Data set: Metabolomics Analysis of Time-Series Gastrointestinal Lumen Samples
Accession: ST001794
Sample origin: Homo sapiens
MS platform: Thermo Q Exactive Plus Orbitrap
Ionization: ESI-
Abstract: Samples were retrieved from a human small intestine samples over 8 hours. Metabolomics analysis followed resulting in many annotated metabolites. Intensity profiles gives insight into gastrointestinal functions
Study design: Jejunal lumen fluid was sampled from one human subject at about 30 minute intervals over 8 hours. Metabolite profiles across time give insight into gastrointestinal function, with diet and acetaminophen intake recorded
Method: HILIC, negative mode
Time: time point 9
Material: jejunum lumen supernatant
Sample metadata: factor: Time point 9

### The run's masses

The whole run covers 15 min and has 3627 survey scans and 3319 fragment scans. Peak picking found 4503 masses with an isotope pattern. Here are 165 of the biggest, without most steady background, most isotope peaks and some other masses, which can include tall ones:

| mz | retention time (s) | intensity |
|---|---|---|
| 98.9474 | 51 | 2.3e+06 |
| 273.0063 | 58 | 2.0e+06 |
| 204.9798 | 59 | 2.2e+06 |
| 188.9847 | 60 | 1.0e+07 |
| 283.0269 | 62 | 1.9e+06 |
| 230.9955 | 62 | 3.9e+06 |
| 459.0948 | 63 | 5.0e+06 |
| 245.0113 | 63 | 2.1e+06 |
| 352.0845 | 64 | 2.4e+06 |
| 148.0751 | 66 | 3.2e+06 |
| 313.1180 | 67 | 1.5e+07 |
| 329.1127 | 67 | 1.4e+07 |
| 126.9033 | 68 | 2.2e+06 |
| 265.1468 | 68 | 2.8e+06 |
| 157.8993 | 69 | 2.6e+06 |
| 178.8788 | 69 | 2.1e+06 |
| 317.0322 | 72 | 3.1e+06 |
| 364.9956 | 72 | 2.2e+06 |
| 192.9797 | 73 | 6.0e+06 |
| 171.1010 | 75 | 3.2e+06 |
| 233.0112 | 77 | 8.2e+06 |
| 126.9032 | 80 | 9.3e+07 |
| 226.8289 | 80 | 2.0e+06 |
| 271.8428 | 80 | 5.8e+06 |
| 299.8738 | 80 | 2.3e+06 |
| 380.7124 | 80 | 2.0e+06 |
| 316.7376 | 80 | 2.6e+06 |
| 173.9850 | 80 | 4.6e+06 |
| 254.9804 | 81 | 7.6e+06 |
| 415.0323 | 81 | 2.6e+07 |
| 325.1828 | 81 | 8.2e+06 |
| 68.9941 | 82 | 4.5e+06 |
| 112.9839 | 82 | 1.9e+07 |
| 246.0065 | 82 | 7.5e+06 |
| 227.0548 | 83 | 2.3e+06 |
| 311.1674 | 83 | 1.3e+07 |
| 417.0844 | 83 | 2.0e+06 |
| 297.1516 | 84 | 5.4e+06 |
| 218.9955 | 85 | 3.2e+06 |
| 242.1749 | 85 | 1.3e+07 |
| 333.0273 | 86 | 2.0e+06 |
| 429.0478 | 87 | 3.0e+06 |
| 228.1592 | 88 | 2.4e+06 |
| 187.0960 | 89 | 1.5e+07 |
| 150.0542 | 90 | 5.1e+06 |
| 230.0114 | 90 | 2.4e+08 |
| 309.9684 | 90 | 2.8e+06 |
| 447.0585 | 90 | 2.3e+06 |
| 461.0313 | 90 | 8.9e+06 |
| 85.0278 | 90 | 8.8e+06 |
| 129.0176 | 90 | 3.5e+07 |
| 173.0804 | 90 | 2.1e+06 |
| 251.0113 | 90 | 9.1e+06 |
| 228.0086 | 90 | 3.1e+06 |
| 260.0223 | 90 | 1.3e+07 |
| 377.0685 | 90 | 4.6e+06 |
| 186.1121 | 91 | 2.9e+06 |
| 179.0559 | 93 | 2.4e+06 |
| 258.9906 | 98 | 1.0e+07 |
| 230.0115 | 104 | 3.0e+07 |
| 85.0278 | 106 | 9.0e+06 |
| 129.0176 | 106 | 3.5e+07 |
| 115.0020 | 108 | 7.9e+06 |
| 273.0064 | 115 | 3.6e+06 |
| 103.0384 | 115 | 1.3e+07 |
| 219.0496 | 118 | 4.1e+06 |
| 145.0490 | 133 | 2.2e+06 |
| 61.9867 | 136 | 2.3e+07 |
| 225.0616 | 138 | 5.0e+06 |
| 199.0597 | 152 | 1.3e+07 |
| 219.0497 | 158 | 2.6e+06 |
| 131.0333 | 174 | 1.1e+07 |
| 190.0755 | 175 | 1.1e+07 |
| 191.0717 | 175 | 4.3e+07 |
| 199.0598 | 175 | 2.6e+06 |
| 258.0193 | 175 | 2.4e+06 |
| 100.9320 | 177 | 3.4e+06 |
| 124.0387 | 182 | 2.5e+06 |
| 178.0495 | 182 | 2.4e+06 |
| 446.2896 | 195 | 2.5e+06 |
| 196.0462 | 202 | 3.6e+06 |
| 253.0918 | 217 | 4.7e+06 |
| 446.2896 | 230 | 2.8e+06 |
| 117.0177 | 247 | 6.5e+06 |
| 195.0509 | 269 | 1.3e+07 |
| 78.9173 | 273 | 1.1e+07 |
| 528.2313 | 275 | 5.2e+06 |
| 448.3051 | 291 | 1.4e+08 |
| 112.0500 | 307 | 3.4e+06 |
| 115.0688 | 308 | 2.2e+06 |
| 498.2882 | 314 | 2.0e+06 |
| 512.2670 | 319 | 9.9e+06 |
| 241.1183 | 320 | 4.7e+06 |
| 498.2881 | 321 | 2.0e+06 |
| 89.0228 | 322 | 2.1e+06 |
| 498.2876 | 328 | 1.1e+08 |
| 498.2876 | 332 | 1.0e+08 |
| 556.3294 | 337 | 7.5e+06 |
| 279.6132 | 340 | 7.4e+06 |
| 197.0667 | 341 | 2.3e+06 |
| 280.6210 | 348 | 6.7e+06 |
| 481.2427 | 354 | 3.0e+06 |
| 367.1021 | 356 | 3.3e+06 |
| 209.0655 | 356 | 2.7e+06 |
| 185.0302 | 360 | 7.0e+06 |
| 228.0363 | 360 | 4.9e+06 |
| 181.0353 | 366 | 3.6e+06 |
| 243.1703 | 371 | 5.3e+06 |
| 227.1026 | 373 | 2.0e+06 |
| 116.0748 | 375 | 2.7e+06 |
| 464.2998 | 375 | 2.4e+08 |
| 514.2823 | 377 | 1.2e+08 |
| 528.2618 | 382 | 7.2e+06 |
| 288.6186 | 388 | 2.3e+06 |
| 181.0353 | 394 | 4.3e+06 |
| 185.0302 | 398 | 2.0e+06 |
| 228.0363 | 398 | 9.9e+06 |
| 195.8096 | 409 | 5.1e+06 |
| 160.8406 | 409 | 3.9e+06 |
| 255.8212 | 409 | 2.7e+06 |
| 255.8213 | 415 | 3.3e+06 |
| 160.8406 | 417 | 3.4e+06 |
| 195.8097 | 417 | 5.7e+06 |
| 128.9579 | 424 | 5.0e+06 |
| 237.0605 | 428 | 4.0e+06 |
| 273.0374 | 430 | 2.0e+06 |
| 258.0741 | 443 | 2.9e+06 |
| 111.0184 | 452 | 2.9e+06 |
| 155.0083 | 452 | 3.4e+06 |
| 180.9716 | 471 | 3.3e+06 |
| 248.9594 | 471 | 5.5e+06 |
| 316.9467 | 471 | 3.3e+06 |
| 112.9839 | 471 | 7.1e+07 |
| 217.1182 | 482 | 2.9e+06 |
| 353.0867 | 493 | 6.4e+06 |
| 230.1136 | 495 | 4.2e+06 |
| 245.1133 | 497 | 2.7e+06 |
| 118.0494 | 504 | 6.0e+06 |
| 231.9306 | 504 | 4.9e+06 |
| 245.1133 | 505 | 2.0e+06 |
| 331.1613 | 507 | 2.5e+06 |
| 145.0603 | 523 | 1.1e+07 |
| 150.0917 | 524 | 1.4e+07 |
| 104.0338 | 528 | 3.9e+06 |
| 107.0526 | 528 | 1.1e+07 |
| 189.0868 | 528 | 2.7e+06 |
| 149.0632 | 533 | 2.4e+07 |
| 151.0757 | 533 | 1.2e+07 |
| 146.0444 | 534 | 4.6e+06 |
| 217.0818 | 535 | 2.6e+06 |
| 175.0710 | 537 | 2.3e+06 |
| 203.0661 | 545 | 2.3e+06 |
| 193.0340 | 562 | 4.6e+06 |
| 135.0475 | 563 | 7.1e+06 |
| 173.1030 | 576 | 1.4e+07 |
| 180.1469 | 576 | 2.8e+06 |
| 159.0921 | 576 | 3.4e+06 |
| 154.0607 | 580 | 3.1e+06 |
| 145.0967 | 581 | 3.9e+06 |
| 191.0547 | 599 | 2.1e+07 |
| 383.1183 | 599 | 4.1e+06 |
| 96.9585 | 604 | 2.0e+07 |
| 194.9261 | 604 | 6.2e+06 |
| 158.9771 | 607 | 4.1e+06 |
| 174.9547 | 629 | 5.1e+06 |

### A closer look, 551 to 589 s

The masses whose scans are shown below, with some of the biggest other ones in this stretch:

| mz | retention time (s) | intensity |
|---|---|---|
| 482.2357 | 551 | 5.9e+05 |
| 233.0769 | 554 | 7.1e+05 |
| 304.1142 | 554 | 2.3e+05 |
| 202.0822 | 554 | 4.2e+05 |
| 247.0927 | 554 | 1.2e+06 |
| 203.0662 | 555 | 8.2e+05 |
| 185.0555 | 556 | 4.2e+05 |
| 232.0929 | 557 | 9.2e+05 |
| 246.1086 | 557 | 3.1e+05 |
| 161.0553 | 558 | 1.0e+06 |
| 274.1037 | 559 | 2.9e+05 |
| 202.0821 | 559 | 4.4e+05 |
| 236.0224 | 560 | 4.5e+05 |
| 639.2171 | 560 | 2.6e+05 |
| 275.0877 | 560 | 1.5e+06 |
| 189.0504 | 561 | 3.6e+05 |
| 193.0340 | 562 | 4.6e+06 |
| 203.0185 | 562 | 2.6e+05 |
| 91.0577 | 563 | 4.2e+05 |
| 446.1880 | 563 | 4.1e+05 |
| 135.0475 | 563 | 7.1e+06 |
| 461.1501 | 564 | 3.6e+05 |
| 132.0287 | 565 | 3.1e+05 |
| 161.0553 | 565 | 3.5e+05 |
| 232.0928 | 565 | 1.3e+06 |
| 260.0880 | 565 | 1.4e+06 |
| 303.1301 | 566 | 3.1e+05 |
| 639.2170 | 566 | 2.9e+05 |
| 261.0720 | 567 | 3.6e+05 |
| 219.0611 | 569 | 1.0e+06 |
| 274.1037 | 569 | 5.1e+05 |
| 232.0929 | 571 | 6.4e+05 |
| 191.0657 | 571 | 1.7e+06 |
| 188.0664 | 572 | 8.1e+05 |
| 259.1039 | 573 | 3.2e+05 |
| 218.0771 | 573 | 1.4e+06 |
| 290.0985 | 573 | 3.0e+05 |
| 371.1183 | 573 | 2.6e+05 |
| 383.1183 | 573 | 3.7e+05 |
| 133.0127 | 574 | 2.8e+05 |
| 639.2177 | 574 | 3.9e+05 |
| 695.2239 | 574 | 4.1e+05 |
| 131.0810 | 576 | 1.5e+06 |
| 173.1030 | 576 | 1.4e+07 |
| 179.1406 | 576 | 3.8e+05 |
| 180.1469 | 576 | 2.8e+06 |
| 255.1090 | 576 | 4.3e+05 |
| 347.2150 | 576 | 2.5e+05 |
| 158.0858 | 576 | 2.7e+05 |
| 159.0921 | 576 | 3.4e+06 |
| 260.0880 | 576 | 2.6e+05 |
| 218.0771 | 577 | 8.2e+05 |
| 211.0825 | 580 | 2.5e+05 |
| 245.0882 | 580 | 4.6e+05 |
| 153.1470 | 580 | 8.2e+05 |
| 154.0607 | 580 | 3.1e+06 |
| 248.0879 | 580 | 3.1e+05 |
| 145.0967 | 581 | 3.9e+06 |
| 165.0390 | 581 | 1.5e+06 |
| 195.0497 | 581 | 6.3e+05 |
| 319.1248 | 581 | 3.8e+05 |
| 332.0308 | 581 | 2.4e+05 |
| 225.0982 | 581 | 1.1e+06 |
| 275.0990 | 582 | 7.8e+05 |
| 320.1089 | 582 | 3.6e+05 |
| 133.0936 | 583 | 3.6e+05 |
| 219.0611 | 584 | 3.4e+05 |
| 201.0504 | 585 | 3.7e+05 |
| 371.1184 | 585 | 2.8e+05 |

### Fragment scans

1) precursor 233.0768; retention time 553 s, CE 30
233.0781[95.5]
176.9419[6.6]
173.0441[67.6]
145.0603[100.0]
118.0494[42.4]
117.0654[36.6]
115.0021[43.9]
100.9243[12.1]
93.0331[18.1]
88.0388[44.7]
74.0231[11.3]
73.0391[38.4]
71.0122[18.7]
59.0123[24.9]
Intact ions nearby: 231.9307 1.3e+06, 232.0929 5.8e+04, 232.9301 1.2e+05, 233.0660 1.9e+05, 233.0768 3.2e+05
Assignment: Formula candidates: C8H13N2O6- 0.96. The first would be C8H14N2O6 as [M-H]-. Assuming C8H13N2O6-: assigned ions: 173.0441 C7H9O5-, 145.0603 C5H9N2O3-, 118.0494 C4H8NO3-, 117.0654 C4H9N2O2-, 115.0021 C4H3O4-, 93.0331 C6H5O-, 88.0388 C3H6NO2-, 74.0231 C2H4NO2-, 73.0391 C2H5N2O-, 71.0122 C3H3O2-, 59.0123 C2H3O2-. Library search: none. The spectrum may be mixed.

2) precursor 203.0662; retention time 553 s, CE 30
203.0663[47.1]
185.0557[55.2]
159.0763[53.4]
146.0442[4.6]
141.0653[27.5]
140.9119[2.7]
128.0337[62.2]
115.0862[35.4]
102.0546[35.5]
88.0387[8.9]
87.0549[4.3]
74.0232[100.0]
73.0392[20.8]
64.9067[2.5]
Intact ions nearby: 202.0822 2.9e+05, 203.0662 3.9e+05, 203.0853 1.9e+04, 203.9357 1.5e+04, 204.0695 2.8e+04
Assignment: Likely glycyl-glutamate, NCC(=O)NC(CCC(=O)O)C(=O)O or a close isomer (C7H12N2O5, [M-H]-). Estimated probability 0.77. Class: Carboxylic acids and derivatives.
Peaks:
  203.0663 C7H11N2O5- precursor
  185.0557 C7H9N2O4- loss of H2O
  159.0763 C6H11N2O3- loss of CO2
  146.0442 C5H8NO4- loss of C2H3NO
  141.0653 C6H9N2O2- loss of CH2O3
  128.0337 C5H6NO3- loss of C2H5NO2
  115.0862 C5H11N2O- loss of C2O4
  102.0546 C4H8NO2- loss of C3H3NO3
  88.0387 C3H6NO2- loss of C4H5NO3
  87.0549 C3H7N2O- loss of C4H4O4
  74.0232 C2H4NO2- loss of C5H7NO3
  73.0392 C2H5N2O- loss of C5H6O4

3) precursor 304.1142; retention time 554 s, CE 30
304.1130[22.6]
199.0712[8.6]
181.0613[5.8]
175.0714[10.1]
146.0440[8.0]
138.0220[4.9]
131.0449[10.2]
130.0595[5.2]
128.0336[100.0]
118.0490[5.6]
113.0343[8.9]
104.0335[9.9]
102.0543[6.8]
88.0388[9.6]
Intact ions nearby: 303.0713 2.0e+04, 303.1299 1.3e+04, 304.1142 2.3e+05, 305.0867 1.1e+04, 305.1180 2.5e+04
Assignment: Ion C11H18N3O7-, likely [M-H]- of C11H19N3O7; structure open. Estimated probability 0.84.
Peaks:
  304.1130 C11H18N3O7- precursor
  199.0712 C8H11N2O4- loss of C3H7NO3
  181.0613 C8H9N2O3- loss of C3H9NO4
  175.0714 C6H11N2O4- loss of C5H7NO3
  146.0440 C5H8NO4- loss of C6H10N2O3
  131.0449 C4H7N2O3- loss of C7H11NO4
  128.0336 C5H6NO3- loss of C6H12N2O4
  118.0490 C4H8NO3- loss of C7H10N2O4
  113.0343 C4H5N2O2- loss of C7H13NO5
  104.0335 C3H6NO3-
  102.0543 C4H8NO2-
  88.0388 C3H6NO2-
Structure candidates for C11H19N3O7 [M-H]-, most likely first:
  Ala-Ser-Glu, CC(N)C(=O)NC(CO)C(=O)NC(CCC(=O)O)C(=O)O 10%
  Ser-Ala-Glu, CC(NC(=O)C(N)CO)C(=O)NC(CCC(=O)O)C(=O)O 6%
  Gly-Thr-Glu, CC(O)C(NC(=O)CN)C(=O)NC(CCC(=O)O)C(=O)O 5%
  none of these 79%

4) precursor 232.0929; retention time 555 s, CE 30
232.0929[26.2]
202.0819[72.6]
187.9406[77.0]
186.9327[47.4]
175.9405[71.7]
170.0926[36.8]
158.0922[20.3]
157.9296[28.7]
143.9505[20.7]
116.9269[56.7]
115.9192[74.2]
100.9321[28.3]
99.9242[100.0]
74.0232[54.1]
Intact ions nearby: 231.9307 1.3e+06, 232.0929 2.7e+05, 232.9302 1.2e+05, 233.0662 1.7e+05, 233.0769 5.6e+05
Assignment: Ion C8H14N3O5-, likely [M-H]- of C8H15N3O5; structure open. Much of the strong signal is not assigned to this ion. The spectrum may be mixed.

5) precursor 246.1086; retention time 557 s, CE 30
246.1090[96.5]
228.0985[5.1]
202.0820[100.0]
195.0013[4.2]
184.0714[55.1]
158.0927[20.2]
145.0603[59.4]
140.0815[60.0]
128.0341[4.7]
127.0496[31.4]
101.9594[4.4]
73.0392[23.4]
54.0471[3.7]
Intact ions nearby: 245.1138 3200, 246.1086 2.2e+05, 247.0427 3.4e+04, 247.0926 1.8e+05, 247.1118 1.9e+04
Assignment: [M-H]- of C9H17N3O5; a weak lead is H-thr-gln-oh, CC(O)C(N)C(=O)NC(CCC(N)=O)C(=O)O or something close to it. Estimated probability 0.68. Class: Carboxylic acids and derivatives.
Peaks:
  246.1090 C9H16N3O5- precursor
  202.0820 C7H12N3O4- loss of C2H4O
  184.0714 C7H10N3O3- loss of C2H6O2
  158.0927 C6H12N3O2- loss of C3H4O3
  145.0603 C5H9N2O3- loss of C4H7NO2
  140.0815 C6H10N3O- loss of C3H6O4
  128.0341 C5H6NO3- loss of C4H10N2O2
  127.0496 C5H7N2O2- loss of C4H9NO3
  73.0392 C2H5N2O- loss of C7H11NO4

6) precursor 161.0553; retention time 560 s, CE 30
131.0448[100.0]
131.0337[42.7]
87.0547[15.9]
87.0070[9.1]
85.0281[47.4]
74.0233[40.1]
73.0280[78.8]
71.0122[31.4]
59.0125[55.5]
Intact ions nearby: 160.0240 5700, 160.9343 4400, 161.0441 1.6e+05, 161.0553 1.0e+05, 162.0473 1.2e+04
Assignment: Mass differences fit CH2O to 131.0448. By mass alone: 87.0547 C3H7N2O-, 87.0070 C3H3O3-, 85.0281 C4H5O2-, 74.0233 C2H4NO2-, 73.0280 C3H5O2-, 71.0122 C3H3O2-, 59.0125 C2H3O2-. Often a marker: 74.0233 (glycinate); isomers are possible. No formula scored well. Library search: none. The spectrum may be mixed.

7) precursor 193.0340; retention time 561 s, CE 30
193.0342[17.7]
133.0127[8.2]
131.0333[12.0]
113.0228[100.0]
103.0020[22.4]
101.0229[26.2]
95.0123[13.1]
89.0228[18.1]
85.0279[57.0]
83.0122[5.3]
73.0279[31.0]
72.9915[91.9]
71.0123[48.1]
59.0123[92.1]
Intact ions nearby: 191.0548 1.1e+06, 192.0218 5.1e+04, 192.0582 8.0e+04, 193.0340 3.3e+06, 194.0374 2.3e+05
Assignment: [M-H]- of C6H10O7; a weak lead is 2,3,4,5-tetrahydroxy-6-oxohexanoic acid, O=CC(O)C(O)C(O)C(O)C(=O)O or something close to it. Estimated probability 0.63. Class: Organooxygen compounds.
Peaks:
  193.0342 C6H9O7- precursor
  133.0127 C4H5O5- loss of C2H4O2
  131.0333 C5H7O4- loss of CH2O3
  113.0228 C5H5O3- loss of CH4O4
  103.0020 C3H3O4- loss of C3H6O3
  101.0229 C4H5O3- loss of C2H4O4
  95.0123 C5H3O2-
  89.0228 C3H5O3- loss of C3H4O4
  85.0279 C4H5O2- loss of C2H4O5
  83.0122 C4H3O2- loss of C2H6O5
  73.0279 C3H5O2- loss of C3H4O5
  72.9915 C2HO3- loss of C4H8O4
  71.0123 C3H3O2- loss of C3H6O5
  59.0123 C2H3O2- loss of C4H6O5

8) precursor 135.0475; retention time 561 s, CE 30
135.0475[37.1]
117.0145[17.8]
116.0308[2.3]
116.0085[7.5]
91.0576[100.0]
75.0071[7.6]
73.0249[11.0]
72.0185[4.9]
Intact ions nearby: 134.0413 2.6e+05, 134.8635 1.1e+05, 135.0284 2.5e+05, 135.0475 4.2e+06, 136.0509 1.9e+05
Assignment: Mass differences fit CO2 to 91.0576. Formula candidates: C5H11O2S- 0.08. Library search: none.

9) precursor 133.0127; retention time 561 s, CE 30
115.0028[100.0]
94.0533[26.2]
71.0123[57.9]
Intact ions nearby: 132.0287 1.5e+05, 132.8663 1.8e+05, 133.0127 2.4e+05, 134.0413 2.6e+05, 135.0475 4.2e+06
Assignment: Tentative composition C4H5O5-. A better scan would help confirm this. Estimated probability 0.90.
Peaks:
  115.0028 C4H3O4- loss of H2O
  71.0123 C3H3O2- loss of CH2O3

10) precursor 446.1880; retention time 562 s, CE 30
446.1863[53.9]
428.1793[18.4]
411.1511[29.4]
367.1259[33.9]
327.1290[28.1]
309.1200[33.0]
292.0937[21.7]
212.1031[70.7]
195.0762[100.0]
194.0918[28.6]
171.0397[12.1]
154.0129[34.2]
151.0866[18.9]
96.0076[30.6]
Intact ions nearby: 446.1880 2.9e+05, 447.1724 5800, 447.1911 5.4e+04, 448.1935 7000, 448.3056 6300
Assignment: Ion C17H28N5O9-, likely [M-H]- of C17H29N5O9; structure open. Estimated probability 0.97. Class: Polypeptides.
Peaks:
  446.1863 C17H28N5O9- precursor
  327.1290 C13H19N4O6- loss of C4H9NO3
  195.0762 C9H11N2O3-
  194.0918 C9H12N3O2-
  171.0397 C6H7N2O4-
  154.0129 C6H4NO4-
  151.0866 C8H11N2O-
  96.0076 C4H2NO2-

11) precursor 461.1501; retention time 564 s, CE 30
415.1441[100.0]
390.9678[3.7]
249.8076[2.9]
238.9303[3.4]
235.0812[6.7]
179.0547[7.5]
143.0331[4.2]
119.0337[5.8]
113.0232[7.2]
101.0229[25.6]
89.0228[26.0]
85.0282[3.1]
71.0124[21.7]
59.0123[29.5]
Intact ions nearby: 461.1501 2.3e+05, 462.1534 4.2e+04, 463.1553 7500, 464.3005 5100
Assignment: The ion is C16H29O15-. Estimated probability 0.99. Class: Glycerolipids.
Peaks:
  415.1441 C15H27O13- loss of CH2O2
  235.0812 C9H15O7-
  179.0547 C6H11O6-
  143.0331 C6H7O4-
  119.0337 C4H7O4-
  113.0232 C5H5O3-
  101.0229 C4H5O3-
  89.0228 C3H5O3-
  71.0124 C3H3O2-
  59.0123 C2H3O2-

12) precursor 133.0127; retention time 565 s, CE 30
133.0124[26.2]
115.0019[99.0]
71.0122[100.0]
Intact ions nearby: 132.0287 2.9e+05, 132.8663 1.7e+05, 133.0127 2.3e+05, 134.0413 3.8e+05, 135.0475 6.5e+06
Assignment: The ion is C4H5O5-. Estimated probability 0.92.
Peaks:
  133.0124 C4H5O5- precursor
  115.0019 C4H3O4- loss of H2O
  71.0122 C3H3O2- loss of CH2O3

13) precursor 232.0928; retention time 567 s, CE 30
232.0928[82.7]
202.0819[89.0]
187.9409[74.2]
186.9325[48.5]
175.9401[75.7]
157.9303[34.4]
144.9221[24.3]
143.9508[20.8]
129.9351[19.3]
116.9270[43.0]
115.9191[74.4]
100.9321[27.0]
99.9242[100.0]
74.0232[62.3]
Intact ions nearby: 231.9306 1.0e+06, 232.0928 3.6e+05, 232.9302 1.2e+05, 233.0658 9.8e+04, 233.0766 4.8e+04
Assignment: Ion C8H14N3O5-, likely [M-H]- of C8H15N3O5; structure open. Much of the strong signal is not assigned to this ion. The spectrum may be mixed.

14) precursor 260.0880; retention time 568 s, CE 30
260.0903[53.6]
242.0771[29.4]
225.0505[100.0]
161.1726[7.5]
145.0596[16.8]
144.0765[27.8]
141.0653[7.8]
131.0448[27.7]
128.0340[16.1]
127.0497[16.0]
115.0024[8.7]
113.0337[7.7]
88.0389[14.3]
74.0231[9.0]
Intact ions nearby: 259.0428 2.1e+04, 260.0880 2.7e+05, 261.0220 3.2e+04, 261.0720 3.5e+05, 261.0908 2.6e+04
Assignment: Mass differences fit H2O to 242.0771, H2O + NH3 to 225.0505, C5H7NO3 to 131.0448. Formula candidates: C9H14N3O6- 0.88; C7H19NO7P- 0.11. The first would be C9H15N3O6 as [M-H]-. Assuming C9H14N3O6-: assigned product ions: 242.0771 C9H12N3O5-, 225.0505 C9H9N2O5-, 145.0596 C5H9N2O3-, 144.0765 C5H10N3O2-, 141.0653 C6H9N2O2-, 131.0448 C4H7N2O3-, 128.0340 C5H6NO3-, 127.0497 C5H7N2O2-, 115.0024 C4H3O4-, 113.0337 C4H5N2O2-, 88.0389 C3H6NO2-, 74.0231 C2H4NO2-. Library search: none.

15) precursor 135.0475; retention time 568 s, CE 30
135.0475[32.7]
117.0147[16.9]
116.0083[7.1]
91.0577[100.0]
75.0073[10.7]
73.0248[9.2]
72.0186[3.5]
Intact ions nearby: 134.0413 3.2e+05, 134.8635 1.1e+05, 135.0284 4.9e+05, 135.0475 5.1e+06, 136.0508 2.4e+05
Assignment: Mass differences fit CO2 to 91.0577. Formula candidates: C5H11O2S- 0.09. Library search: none.

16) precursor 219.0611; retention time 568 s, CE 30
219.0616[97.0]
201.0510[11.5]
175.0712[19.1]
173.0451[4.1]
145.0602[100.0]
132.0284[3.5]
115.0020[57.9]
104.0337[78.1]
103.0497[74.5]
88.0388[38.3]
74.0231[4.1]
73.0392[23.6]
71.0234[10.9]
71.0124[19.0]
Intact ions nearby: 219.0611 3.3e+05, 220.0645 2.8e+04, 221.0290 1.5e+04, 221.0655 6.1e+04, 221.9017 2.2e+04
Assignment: The ion is C7H11N2O6-. Estimated probability 1.00. Class: Carboxylic acids and derivatives.
Peaks:
  219.0616 C7H11N2O6- precursor
  201.0510 C7H9N2O5- loss of H2O
  175.0712 C6H11N2O4- loss of CO2
  145.0602 C5H9N2O3- loss of C2H2O3
  115.0020 C4H3O4- loss of C3H8N2O2
  104.0337 C3H6NO3- loss of C4H5NO3
  103.0497 C3H7N2O2- loss of C4H4O4
  88.0388 C3H6NO2- loss of C4H5NO4
  74.0231 C2H4NO2- loss of C5H7NO4
  73.0392 C2H5N2O- loss of C5H6O5
  71.0234 C2H3N2O- loss of C5H8O5
  71.0124 C3H3O2- loss of C4H8N2O4

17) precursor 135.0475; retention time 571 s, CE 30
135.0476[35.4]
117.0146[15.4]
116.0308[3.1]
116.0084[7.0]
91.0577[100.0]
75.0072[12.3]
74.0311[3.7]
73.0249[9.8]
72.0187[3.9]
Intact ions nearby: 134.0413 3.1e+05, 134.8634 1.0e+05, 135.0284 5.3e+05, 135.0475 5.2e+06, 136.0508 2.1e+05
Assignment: Mass differences fit CO2 to 91.0577. Formula candidates: C5H11O2S- 0.11. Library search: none.

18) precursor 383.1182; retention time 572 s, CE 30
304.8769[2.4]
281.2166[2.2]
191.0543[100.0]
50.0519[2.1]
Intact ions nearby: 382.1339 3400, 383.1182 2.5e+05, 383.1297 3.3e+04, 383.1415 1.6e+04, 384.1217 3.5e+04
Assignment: Tentative composition C14H23O12-. A better scan would help confirm this. Estimated probability 0.85.
Peaks:
  191.0543 C7H11O6- loss of C7H12O6

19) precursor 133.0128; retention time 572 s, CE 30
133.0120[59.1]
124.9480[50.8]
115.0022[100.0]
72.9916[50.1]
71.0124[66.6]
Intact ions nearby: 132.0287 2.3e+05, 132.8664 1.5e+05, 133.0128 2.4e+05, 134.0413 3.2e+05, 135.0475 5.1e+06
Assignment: The ion is C4H5O5-. A better scan would help confirm this. Estimated probability 0.92.
Peaks:
  133.0120 C4H5O5- precursor
  115.0022 C4H3O4- loss of H2O
  72.9916 C2HO3- loss of C2H4O2
  71.0124 C3H3O2- loss of CH2O3

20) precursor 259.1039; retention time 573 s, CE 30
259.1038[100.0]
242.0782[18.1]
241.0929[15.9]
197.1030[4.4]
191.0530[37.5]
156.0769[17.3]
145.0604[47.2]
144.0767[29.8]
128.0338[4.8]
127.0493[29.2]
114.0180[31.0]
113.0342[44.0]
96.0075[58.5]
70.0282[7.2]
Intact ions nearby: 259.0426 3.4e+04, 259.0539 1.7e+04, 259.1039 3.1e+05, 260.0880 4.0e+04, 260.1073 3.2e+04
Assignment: Ion C9H15N4O5-, likely [M-H]- of C9H16N4O5; structure open. Estimated probability 1.00. Class: Carboxylic acids and derivatives.
Peaks:
  259.1038 C9H15N4O5- precursor
  241.0929 C9H13N4O4- loss of H2O
  197.1030 C8H13N4O2- loss of CH2O3
  156.0769 C6H10N3O2- loss of C3H5NO3
  145.0604 C5H9N2O3- loss of C4H6N2O2
  144.0767 C5H10N3O2- loss of C4H5NO3
  128.0338 C5H6NO3- loss of C4H9N3O2
  127.0493 C5H7N2O2- loss of C4H8N2O3
  114.0180 C4H4NO3- loss of C5H11N3O2
  113.0342 C4H5N2O2- loss of C5H10N2O3
  96.0075 C4H2NO2- loss of C5H13N3O3
  70.0282 C3H4NO- loss of C6H11N3O4
Structure candidates for C9H16N4O5 [M-H]-, most likely first:
  Asn-Gln, NC(=O)CCC(NC(=O)C(N)CC(N)=O)C(=O)O 7%
  Glutaminyl-asparagine, NC(=O)CCC(N)C(=O)NC(CC(N)=O)C(=O)O 5%
  none of these 88%

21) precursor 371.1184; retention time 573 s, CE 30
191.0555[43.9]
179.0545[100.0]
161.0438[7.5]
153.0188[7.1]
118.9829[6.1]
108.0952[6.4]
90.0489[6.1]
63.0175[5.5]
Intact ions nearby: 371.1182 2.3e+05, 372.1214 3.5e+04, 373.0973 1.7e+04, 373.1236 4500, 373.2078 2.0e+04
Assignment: The ion is C13H23O12-. Estimated probability 0.92.
Peaks:
  191.0555 C7H11O6- loss of C6H12O6
  179.0545 C6H11O6- loss of C7H12O6
  161.0438 C6H9O5-
  153.0188 C7H5O4-

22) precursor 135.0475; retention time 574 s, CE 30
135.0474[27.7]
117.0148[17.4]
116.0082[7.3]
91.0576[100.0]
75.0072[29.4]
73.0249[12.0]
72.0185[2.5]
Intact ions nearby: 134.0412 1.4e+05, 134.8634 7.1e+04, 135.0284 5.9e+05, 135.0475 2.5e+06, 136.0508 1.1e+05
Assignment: Mass differences fit CO2 to 91.0576. Formula candidates: C5H11O2S- 0.09. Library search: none.

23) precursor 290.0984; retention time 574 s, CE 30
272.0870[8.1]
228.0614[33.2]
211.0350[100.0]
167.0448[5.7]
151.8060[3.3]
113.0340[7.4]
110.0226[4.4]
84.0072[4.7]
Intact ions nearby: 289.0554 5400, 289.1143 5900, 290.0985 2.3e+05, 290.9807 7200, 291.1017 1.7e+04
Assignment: Ion C10H16N3O7-, likely [M-H]- of C10H17N3O7; structure open. Estimated probability 0.99. Class: Polypeptides.
Peaks:
  272.0870 C10H14N3O6- loss of H2O
  228.0614 C8H10N3O5- loss of C2H6O2
  211.0350 C8H7N2O5-
  167.0448 C7H7N2O3- loss of C3H9NO4
  113.0340 C4H5N2O2- loss of C6H11NO5
  84.0072 C3H2NO2-
Structure candidates for C10H17N3O7 [M-H]-, most likely first:
  Asp-Thr-Gly, CC(O)C(NC(=O)C(N)CC(=O)O)C(=O)NCC(=O)O 8%
  Asp-Gly-Thr, CC(O)C(NC(=O)CNC(=O)C(N)CC(=O)O)C(=O)O 6%
  none of these 86%

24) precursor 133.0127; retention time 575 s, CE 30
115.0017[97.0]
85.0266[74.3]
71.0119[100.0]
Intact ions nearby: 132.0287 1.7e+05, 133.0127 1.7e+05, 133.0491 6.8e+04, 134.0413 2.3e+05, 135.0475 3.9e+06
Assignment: The ion is C4H5O5-. A better scan would help confirm this.

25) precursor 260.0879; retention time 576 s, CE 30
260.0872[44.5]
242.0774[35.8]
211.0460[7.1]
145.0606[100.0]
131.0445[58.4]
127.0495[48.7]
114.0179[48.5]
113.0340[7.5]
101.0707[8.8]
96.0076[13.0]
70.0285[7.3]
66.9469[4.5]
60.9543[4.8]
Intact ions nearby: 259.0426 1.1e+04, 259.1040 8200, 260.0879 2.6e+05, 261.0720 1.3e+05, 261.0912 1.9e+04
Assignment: Ion C9H14N3O6-, likely [M-H]- of C9H15N3O6; structure open. Estimated probability 0.98. Class: Carboxylic acids and derivatives.
Peaks:
  260.0872 C9H14N3O6- precursor
  242.0774 C9H12N3O5- loss of H2O
  145.0606 C5H9N2O3- loss of C4H5NO3
  131.0445 C4H7N2O3- loss of C5H7NO3
  127.0495 C5H7N2O2- loss of C4H7NO4
  114.0179 C4H4NO3- loss of C5H10N2O3
  113.0340 C4H5N2O2- loss of C5H9NO4
  101.0707 C4H9N2O- loss of C5H5NO5
  96.0076 C4H2NO2- loss of C5H12N2O4
  70.0285 C3H4NO- loss of C6H10N2O5
Structure candidates for C9H15N3O6 [M-H]-, most likely first:
  aspartylglutamine, NC(=O)CCC(NC(=O)C(N)CC(=O)O)C(=O)O 29%
  glu-asn, NC(=O)CC(NC(=O)C(N)CCC(=O)O)C(=O)O 13%
  none of these 58%

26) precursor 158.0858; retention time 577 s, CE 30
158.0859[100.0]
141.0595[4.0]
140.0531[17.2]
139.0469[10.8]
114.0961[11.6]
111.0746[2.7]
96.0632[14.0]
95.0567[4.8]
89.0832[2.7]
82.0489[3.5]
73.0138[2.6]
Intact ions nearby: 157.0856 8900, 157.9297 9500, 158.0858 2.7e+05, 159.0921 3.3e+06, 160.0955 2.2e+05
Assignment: Mass differences fit NH3 to 141.0595, CO2 to 114.0961. No formula scored well. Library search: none.

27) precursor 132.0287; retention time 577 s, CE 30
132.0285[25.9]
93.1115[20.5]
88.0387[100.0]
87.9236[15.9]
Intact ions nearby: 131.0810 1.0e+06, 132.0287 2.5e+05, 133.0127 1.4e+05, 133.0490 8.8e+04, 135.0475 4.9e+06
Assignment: Ion C4H6NO4-, likely [M-H]- of C4H7NO4; structure open. Estimated probability 0.89.
Peaks:
  132.0285 C4H6NO4- precursor
  88.0387 C3H6NO2- loss of CO2
Structure candidates for C4H7NO4 [M-H]-, most likely first:
  Aspartic acid, NC(CC(=O)O)C(=O)O 7%
  Iminodiacetic acid, O=C(O)CNCC(=O)O 3%
  none of these 90%

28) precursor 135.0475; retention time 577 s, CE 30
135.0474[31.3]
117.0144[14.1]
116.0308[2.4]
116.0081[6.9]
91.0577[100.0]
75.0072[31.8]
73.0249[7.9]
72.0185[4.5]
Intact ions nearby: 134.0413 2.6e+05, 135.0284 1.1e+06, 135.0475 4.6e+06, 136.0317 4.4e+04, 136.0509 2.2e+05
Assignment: Mass differences fit CO2 to 91.0577. No formula scored well. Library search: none.

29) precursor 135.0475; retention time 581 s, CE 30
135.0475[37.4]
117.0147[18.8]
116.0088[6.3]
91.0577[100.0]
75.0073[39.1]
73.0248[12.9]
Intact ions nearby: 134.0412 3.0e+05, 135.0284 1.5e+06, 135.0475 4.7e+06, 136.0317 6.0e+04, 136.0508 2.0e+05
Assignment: Mass differences fit CO2 to 91.0577. No formula scored well. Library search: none.

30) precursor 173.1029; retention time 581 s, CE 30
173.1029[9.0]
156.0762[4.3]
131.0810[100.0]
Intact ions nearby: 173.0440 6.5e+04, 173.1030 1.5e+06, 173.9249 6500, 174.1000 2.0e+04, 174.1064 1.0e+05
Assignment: Tentatively Arginine, NC(N)=NCCCC(N)C(=O)O (C6H14N4O2, [M-H]-). Estimated probability 0.64. Class: Carboxylic acids and derivatives.
Peaks:
  173.1029 C6H13N4O2- precursor
  156.0762 C6H10N3O2- loss of NH3
  131.0810 C5H11N2O2- loss of CH2N2
Structure candidates for C6H14N4O2 [M-H]-, most likely first:
  Arginine, NC(N)=NCCCC(N)C(=O)O 64%
  none of these 36%

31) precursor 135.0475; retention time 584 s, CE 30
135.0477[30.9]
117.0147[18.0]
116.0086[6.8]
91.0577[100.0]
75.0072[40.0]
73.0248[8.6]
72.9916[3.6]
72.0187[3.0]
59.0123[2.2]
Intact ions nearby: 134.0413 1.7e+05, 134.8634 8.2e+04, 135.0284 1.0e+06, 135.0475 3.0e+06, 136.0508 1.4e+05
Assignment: Mass differences fit CO2 to 91.0577. No formula scored well. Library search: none.

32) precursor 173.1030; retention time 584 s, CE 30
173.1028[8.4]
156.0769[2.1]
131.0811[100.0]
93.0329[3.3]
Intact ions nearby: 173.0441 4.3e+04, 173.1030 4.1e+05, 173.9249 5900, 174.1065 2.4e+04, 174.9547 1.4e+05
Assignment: Tentatively Arginine, NC(N)=NCCCC(N)C(=O)O (C6H14N4O2, [M-H]-). Estimated probability 0.65. Class: Carboxylic acids and derivatives.
Peaks:
  173.1028 C6H13N4O2- precursor
  131.0811 C5H11N2O2- loss of CH2N2
Structure candidates for C6H14N4O2 [M-H]-, most likely first:
  Arginine, NC(N)=NCCCC(N)C(=O)O 65%
  none of these 35%

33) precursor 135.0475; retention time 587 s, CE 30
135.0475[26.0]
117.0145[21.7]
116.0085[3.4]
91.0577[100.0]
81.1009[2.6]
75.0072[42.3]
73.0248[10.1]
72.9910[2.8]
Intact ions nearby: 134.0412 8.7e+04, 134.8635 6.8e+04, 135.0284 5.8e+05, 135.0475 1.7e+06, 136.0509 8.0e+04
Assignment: Mass differences fit CO2 to 91.0577. No formula scored well. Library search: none.

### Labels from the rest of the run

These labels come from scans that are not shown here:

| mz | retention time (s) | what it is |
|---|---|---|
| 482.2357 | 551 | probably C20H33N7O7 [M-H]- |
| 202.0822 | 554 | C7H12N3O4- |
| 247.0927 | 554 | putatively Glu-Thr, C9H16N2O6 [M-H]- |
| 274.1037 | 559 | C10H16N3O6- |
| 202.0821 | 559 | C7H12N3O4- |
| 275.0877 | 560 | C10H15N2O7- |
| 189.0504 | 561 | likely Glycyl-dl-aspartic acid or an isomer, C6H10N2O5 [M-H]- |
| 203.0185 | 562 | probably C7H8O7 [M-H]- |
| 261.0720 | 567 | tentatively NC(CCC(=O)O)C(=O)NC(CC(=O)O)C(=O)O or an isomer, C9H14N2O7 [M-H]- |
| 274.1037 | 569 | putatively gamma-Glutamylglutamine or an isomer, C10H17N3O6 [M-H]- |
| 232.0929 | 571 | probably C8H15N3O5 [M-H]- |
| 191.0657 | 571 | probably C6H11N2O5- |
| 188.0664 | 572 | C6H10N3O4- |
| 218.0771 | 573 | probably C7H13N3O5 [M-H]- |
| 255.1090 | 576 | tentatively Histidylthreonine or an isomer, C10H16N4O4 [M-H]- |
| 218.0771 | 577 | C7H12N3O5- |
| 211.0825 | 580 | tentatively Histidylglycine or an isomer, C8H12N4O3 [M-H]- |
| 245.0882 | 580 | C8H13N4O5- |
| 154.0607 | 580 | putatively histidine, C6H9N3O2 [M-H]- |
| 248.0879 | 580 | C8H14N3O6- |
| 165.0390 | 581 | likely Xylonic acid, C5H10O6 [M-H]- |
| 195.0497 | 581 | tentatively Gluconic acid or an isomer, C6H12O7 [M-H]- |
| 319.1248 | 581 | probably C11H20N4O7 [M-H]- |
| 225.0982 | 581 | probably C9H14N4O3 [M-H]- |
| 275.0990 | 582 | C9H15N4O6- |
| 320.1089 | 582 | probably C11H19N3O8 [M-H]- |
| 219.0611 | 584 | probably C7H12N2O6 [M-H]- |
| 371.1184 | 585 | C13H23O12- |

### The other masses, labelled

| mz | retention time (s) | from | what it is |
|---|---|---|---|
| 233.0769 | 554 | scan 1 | not assigned |
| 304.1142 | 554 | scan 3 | probably C11H19N3O7 [M-H]- |
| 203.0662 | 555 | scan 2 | likely glycyl-glutamate or an isomer, C7H12N2O5 [M-H]- |
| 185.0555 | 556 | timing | probably [M-H-H2O]- of the molecule that gives 203.0662 (likely glycyl-glutamate or an isomer) |
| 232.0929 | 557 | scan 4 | probably C8H15N3O5 [M-H]- (the spectrum may be mixed) |
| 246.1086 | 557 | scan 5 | tentatively H-thr-gln-oh or an isomer, C9H17N3O5 [M-H]- |
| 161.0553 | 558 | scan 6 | not assigned |
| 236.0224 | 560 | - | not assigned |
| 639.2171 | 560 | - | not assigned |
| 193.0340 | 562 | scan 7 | tentatively 2,3,4,5-tetrahydroxy-6-oxohexanoic acid or an isomer, C6H10O7 [M-H]- |
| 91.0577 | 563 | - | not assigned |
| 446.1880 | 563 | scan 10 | probably C17H29N5O9 [M-H]- |
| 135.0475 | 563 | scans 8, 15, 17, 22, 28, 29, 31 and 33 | not assigned |
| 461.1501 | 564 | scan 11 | C16H29O15- |
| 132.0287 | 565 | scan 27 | probably C4H7NO4 [M-H]- |
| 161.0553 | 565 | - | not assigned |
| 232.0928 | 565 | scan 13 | probably C8H15N3O5 [M-H]- (the spectrum may be mixed) |
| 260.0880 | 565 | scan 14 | not assigned |
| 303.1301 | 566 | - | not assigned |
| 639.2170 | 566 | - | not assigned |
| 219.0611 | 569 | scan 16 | C7H11N2O6- |
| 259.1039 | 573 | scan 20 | probably C9H16N4O5 [M-H]- |
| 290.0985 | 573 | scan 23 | probably C10H17N3O7 [M-H]- |
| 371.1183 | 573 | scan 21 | C13H23O12- |
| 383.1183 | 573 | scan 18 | tentatively C14H23O12- |
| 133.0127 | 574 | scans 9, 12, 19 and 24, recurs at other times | tentatively C4H5O5- (perhaps background, or a peak's tail) |
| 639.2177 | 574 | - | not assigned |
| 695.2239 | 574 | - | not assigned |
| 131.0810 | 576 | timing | probably an in-source fragment of the molecule that gives 173.1030 (tentatively Arginine) |
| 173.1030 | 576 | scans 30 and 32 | tentatively Arginine, C6H14N4O2 [M-H]- |
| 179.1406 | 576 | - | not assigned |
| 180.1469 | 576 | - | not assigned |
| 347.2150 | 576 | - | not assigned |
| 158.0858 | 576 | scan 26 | not assigned |
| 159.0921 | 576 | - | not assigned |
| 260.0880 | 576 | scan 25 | probably C9H15N3O6 [M-H]- |
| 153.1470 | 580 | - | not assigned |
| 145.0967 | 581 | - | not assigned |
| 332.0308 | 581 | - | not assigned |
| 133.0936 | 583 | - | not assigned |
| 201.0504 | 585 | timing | probably [M-H-H2O]- of the molecule that gives 219.0611 (C7H12N2O6) |

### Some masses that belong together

- At 555 s, 2 masses probably come from one molecule, likely glycyl-glutamate or an isomer (C7H12N2O5): 203.0662 [M-H]- and 185.0555 [M-H-H2O]-.
- At 576 s, 2 masses probably come from one molecule, tentatively Arginine (C6H14N4O2): 173.1030 [M-H]- and 131.0810 fragment.
- At 584 s, 2 masses probably come from one molecule, C7H12N2O6: 219.0611 [M-H]- and 201.0504 [M-H-H2O]-.